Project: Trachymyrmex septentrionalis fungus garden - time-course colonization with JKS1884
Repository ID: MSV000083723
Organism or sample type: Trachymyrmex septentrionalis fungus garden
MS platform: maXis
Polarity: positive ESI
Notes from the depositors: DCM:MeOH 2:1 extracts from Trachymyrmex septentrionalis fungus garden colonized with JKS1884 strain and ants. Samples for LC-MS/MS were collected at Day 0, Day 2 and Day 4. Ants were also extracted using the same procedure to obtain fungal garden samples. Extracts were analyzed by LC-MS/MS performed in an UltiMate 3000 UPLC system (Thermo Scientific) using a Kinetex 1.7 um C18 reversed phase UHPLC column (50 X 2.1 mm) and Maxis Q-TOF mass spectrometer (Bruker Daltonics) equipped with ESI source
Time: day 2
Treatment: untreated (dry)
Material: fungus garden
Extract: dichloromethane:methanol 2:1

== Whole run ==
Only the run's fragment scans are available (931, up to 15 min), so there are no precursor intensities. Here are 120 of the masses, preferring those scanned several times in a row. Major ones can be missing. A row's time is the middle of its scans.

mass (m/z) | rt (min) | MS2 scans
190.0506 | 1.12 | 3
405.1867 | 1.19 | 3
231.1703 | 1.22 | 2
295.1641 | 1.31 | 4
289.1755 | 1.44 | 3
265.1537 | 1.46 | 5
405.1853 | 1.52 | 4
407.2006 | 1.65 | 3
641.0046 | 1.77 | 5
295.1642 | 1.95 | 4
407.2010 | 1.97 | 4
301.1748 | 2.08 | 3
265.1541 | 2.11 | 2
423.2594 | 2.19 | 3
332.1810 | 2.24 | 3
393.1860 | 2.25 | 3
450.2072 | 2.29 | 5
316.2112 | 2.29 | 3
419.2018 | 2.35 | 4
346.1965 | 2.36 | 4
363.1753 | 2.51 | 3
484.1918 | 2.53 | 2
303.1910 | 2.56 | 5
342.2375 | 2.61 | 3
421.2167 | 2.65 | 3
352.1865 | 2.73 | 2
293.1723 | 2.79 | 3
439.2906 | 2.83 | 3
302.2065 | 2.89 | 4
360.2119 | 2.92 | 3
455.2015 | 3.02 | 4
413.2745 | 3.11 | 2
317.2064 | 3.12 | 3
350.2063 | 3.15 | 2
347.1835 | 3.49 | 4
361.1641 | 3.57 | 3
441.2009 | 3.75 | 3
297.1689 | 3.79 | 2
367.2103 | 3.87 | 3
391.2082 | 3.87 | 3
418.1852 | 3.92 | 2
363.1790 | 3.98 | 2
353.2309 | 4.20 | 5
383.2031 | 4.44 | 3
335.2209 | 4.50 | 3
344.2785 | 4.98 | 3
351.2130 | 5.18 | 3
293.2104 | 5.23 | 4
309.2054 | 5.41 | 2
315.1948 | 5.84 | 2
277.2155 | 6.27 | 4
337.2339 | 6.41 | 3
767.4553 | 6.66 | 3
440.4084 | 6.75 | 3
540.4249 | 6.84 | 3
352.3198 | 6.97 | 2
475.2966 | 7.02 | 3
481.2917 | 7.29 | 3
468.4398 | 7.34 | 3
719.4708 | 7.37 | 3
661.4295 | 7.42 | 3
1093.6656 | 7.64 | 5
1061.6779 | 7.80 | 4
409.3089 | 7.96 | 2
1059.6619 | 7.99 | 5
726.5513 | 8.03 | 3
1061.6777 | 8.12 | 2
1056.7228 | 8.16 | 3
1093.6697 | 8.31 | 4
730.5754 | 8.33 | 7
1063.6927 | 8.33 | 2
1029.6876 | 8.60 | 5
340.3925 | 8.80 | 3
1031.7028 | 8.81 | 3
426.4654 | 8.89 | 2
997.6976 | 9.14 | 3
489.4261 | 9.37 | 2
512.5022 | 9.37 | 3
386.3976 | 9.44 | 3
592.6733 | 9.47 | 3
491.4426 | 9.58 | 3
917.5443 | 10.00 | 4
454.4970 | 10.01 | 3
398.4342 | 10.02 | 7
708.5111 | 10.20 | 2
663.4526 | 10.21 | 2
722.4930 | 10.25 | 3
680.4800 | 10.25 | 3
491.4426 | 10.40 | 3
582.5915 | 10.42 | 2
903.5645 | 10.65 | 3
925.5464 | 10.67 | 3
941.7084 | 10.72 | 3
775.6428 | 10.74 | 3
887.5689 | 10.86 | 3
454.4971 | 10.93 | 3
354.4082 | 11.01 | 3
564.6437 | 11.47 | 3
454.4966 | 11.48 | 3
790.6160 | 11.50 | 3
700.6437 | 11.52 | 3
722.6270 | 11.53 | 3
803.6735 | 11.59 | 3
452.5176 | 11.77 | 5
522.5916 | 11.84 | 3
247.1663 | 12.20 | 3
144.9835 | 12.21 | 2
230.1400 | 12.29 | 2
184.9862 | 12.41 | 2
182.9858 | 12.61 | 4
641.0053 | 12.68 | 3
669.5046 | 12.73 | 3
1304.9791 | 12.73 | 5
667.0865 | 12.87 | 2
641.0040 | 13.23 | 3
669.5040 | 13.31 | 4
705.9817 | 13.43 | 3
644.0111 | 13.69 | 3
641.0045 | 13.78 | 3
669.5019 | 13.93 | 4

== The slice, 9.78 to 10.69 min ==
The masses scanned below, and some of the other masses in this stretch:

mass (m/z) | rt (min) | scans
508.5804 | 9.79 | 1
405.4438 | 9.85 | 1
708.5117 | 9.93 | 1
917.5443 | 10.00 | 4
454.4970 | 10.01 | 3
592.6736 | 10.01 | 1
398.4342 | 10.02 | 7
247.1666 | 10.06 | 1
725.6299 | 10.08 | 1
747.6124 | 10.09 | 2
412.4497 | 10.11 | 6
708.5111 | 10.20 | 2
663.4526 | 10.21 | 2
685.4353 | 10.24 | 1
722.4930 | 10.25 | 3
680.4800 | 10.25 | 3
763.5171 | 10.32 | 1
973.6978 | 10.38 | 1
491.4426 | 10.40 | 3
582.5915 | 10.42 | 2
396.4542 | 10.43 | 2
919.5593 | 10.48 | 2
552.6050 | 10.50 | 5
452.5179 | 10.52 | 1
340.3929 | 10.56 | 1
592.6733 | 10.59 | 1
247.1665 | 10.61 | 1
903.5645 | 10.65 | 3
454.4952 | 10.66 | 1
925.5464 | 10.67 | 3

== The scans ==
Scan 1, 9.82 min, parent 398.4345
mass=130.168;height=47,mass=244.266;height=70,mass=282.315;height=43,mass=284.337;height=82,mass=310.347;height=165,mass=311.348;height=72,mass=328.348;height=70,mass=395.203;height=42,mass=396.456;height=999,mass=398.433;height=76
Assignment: Ion formula probably C26H56NO+. This scan alone may not settle the call. Much of the strong signal is not assigned to this ion.

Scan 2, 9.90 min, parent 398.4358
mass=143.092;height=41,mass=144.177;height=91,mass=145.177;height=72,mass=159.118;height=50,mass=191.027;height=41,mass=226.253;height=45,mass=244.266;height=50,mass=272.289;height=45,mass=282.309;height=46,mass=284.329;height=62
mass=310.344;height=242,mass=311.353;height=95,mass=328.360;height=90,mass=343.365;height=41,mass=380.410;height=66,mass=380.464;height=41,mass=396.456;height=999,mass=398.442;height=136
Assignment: Ion formula probably C26H56NO+. This scan alone may not settle the call. Much of the strong signal is not assigned to this ion.

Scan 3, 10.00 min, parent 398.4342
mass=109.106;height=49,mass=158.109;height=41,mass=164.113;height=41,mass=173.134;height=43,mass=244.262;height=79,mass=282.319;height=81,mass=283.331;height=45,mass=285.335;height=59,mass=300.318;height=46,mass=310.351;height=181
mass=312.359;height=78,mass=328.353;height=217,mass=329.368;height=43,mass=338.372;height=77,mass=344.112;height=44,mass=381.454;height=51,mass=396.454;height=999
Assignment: Ion formula probably C26H56NO+. This scan alone may not settle the call. Much of the strong signal is not assigned to this ion.

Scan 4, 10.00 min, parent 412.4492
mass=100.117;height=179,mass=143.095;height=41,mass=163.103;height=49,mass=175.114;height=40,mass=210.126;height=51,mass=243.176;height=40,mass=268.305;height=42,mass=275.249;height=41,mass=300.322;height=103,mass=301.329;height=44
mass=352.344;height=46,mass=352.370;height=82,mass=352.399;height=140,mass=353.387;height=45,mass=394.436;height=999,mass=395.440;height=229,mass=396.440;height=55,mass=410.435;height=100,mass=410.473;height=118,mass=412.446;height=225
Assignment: Ion formula probably C27H58NO+. This scan alone may not settle the call.

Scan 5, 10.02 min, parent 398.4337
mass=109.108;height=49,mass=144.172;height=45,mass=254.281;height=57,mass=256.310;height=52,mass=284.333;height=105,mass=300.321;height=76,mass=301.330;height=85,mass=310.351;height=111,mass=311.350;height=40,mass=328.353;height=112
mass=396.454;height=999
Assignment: Ion formula probably C26H56NO+. This scan alone may not settle the call. Much of the strong signal is not assigned to this ion.

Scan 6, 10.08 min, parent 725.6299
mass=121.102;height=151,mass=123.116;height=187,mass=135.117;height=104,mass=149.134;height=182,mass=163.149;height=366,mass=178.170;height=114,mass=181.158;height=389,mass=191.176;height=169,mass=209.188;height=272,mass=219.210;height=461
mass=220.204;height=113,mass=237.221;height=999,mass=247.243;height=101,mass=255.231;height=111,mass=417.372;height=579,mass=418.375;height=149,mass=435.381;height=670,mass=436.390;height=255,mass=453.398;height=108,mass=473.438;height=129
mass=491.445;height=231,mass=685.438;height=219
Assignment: Ion formula probably C44H85O7+. This scan alone may not settle the call.

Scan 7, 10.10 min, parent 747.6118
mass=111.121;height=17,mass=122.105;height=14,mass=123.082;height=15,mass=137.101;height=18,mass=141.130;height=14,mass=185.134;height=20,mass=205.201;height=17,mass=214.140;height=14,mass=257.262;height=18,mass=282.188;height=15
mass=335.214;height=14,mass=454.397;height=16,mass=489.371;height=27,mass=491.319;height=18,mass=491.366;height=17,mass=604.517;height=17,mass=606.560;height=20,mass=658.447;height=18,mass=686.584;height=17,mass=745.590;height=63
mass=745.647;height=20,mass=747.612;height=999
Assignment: Ion formula probably C44H84NaO7+. This ion alone may not settle the call.

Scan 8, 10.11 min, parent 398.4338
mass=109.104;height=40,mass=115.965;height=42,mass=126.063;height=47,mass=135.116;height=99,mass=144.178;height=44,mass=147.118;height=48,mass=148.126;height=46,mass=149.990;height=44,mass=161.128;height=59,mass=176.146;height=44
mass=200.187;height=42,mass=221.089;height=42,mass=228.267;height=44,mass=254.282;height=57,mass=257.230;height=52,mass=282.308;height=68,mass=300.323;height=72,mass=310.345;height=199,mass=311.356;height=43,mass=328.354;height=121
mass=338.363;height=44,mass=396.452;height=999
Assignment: Ion formula probably C26H56NO+. This scan alone may not settle the call. Much of the strong signal is not assigned to this ion.

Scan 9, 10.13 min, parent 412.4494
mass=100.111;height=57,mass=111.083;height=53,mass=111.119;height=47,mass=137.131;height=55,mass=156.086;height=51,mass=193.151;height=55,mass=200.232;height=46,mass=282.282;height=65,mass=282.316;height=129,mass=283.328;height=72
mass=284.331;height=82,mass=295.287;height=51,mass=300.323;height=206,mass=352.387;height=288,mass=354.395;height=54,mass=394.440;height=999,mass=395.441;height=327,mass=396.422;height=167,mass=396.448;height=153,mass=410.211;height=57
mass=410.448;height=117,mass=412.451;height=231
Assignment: Composition C27H58NO+; not identified further. This scan alone may not settle the call.

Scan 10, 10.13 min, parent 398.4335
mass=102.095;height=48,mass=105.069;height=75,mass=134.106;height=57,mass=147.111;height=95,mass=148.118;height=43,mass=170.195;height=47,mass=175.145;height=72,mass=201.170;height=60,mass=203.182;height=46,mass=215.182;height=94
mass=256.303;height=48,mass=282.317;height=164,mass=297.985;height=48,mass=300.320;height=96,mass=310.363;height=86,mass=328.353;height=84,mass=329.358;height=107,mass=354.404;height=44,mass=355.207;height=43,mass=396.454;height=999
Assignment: Ion formula probably C26H56NO+. This scan alone may not settle the call. Much of the strong signal is not assigned to this ion.

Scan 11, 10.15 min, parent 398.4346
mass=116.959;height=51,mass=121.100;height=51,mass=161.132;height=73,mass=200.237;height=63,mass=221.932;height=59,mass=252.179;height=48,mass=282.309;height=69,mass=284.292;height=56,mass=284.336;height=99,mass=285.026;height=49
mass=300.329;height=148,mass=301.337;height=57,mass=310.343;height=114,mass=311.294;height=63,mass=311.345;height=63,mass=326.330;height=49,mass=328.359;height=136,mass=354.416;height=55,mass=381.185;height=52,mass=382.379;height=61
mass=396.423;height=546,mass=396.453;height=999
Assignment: Ion formula probably C26H56NO+. This scan alone may not settle the call.

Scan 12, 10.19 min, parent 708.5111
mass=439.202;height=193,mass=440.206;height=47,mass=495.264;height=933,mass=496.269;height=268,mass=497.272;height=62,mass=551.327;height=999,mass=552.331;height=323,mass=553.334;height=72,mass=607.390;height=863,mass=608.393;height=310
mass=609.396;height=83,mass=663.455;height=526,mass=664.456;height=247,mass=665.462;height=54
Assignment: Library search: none. Ranked ion formulas (unconfirmed): C37H75NO9P+ 0.10. Mass differences fit C2H7N to 663.455.

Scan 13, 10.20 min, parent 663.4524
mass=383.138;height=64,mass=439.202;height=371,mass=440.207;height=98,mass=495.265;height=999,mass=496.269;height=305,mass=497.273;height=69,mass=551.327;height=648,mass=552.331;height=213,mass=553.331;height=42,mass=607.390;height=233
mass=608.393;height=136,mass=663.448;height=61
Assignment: Ion formula probably C42H64O4P+. This ion alone may not settle the call.

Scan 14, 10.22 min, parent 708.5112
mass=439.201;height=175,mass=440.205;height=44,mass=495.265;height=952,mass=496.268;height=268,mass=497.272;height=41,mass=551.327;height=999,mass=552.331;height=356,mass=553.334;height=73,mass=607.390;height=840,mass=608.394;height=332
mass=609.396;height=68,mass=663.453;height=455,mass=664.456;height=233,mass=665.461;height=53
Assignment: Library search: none. Ranked ion formulas (unconfirmed): C37H75NO9P+ 0.13.

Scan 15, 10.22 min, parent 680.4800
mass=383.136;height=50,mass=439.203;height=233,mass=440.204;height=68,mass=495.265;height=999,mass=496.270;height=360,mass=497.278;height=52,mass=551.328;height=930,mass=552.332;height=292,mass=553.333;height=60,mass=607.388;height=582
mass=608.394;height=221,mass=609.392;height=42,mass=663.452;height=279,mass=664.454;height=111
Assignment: Composition C42H67NO4P+; not identified further. This scan alone may not settle the call.

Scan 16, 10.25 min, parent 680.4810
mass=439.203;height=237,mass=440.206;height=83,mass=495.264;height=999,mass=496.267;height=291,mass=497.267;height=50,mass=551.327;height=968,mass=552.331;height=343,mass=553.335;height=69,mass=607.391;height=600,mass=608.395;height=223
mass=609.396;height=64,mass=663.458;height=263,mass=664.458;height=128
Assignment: Composition C42H67NO4P+; not identified further. This scan alone may not settle the call.

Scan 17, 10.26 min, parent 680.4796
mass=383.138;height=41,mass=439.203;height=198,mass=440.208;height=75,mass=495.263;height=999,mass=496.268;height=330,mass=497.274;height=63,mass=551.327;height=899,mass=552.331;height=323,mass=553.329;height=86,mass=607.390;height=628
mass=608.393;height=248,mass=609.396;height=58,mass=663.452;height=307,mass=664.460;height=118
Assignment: Composition C42H67NO4P+; not identified further. This scan alone may not settle the call.

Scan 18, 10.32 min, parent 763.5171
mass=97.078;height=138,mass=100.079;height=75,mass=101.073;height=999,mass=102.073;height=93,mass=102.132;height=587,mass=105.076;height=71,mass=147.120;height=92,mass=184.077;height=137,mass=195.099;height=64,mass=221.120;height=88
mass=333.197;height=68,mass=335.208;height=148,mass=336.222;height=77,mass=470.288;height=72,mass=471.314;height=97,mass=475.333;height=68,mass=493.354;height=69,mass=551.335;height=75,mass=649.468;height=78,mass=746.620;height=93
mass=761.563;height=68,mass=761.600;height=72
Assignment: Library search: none. No formula scored well. By mass alone: 101.073 C4H9N2O+.

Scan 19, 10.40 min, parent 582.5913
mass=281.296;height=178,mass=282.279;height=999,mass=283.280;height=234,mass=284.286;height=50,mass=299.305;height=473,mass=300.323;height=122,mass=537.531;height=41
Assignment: Tentatively N-[2-(hexadecanoylamino)ethyl]octadecanamide, CCCCCCCCCCCCCCCCCC(=O)NCCNC(=O)CCCCCCCCCCCCCCC or a related isomer (C36H72N2O2, [M+NH4]+). This scan alone may not settle the call.
Annotated peaks:
- m/z 281.296 C18H37N2+
- m/z 282.279 C18H36NO+

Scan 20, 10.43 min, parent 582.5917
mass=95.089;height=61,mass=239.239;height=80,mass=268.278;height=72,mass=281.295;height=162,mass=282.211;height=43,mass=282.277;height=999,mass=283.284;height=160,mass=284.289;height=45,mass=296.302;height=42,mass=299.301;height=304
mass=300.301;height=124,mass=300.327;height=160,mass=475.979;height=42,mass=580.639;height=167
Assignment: Ion formula probably C36H76N3O2+. This scan alone may not settle the call.

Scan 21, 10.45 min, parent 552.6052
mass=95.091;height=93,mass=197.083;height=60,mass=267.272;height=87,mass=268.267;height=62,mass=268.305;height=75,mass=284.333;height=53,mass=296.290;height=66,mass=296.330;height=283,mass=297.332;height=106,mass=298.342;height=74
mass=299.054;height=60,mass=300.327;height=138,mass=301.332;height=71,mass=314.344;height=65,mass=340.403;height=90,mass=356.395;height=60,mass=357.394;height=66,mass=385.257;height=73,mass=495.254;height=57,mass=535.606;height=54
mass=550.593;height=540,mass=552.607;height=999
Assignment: Ion formula probably C37H78NO+.

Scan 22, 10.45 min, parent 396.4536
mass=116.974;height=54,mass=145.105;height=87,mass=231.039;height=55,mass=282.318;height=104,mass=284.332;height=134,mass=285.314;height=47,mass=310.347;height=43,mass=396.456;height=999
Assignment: Ion formula probably C27H58N+. This scan alone may not settle the call.
Annotated peaks:
- m/z 282.318 C19H40N+
- m/z 284.332 C19H42N+
- m/z 310.347 C21H44N+
- m/z 396.456 C27H58N+ (precursor)

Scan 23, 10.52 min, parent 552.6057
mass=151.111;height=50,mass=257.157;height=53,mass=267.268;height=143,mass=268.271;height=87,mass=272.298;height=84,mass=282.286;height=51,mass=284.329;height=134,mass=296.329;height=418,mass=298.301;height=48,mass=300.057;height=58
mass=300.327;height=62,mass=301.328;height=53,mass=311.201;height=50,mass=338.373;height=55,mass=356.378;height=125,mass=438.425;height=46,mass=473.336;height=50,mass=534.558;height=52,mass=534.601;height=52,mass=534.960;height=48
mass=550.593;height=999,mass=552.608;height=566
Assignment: Ion formula probably C37H78NO+.

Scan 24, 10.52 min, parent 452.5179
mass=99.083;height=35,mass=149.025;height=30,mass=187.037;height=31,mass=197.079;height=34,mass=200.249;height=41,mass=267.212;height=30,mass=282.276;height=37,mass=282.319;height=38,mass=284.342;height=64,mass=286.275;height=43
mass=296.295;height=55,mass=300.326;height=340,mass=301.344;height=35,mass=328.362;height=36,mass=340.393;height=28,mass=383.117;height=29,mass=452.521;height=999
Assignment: Ion formula probably C31H66N+.

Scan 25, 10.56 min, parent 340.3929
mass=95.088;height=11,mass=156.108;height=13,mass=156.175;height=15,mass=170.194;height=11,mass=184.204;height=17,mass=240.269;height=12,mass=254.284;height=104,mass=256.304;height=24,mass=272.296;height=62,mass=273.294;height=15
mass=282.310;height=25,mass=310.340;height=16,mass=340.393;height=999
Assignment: Composition C23H50N+; not identified further. This scan alone may not settle the call.

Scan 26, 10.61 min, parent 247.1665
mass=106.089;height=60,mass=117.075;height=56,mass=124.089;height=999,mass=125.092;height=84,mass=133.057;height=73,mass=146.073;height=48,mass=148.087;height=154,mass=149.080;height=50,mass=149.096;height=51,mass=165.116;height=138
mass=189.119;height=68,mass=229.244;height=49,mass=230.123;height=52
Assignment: Ion formula probably C12H19N6+. This scan alone may not settle the call. Much of the strong signal is not assigned to this ion.

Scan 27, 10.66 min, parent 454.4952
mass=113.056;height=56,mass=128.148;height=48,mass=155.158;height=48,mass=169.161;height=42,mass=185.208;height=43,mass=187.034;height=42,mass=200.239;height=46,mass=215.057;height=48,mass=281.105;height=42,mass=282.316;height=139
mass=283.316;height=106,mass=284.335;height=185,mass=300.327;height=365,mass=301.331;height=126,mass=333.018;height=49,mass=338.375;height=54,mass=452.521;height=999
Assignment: Ion formula probably C30H64NO+. This scan alone may not settle the call.

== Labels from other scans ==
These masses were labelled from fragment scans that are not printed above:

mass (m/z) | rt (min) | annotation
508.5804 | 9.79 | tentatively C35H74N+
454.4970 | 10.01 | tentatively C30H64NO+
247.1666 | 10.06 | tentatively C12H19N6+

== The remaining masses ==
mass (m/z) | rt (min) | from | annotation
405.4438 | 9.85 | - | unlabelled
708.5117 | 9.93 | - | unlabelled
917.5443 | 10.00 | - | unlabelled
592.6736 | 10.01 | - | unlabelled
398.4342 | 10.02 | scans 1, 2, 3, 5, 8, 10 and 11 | tentatively C26H56NO+ (the spectrum may be mixed)
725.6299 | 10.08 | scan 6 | tentatively C44H85O7+
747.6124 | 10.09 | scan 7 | tentatively C44H84NaO7+
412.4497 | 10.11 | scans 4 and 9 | tentatively C27H58NO+
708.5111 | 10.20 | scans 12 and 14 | unlabelled
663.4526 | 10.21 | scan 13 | tentatively C42H64O4P+
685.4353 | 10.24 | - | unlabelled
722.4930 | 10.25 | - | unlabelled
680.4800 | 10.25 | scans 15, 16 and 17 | probably C42H67NO4P+
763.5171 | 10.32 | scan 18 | unlabelled
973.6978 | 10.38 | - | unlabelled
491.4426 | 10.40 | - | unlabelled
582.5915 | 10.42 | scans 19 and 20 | tentatively N-[2-(hexadecanoylamino)ethyl]octadecanamide or an isomer, C36H72N2O2 [M+NH4]+, usually a lab contaminant
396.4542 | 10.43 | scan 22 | tentatively C27H58N+
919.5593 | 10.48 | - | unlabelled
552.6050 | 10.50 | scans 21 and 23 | tentatively C37H78NO+
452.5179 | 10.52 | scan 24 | tentatively C31H66N+
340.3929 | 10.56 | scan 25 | probably C23H50N+
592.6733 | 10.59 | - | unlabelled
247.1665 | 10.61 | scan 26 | tentatively C12H19N6+ (the spectrum may be mixed)
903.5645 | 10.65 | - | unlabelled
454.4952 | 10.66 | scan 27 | tentatively C30H64NO+
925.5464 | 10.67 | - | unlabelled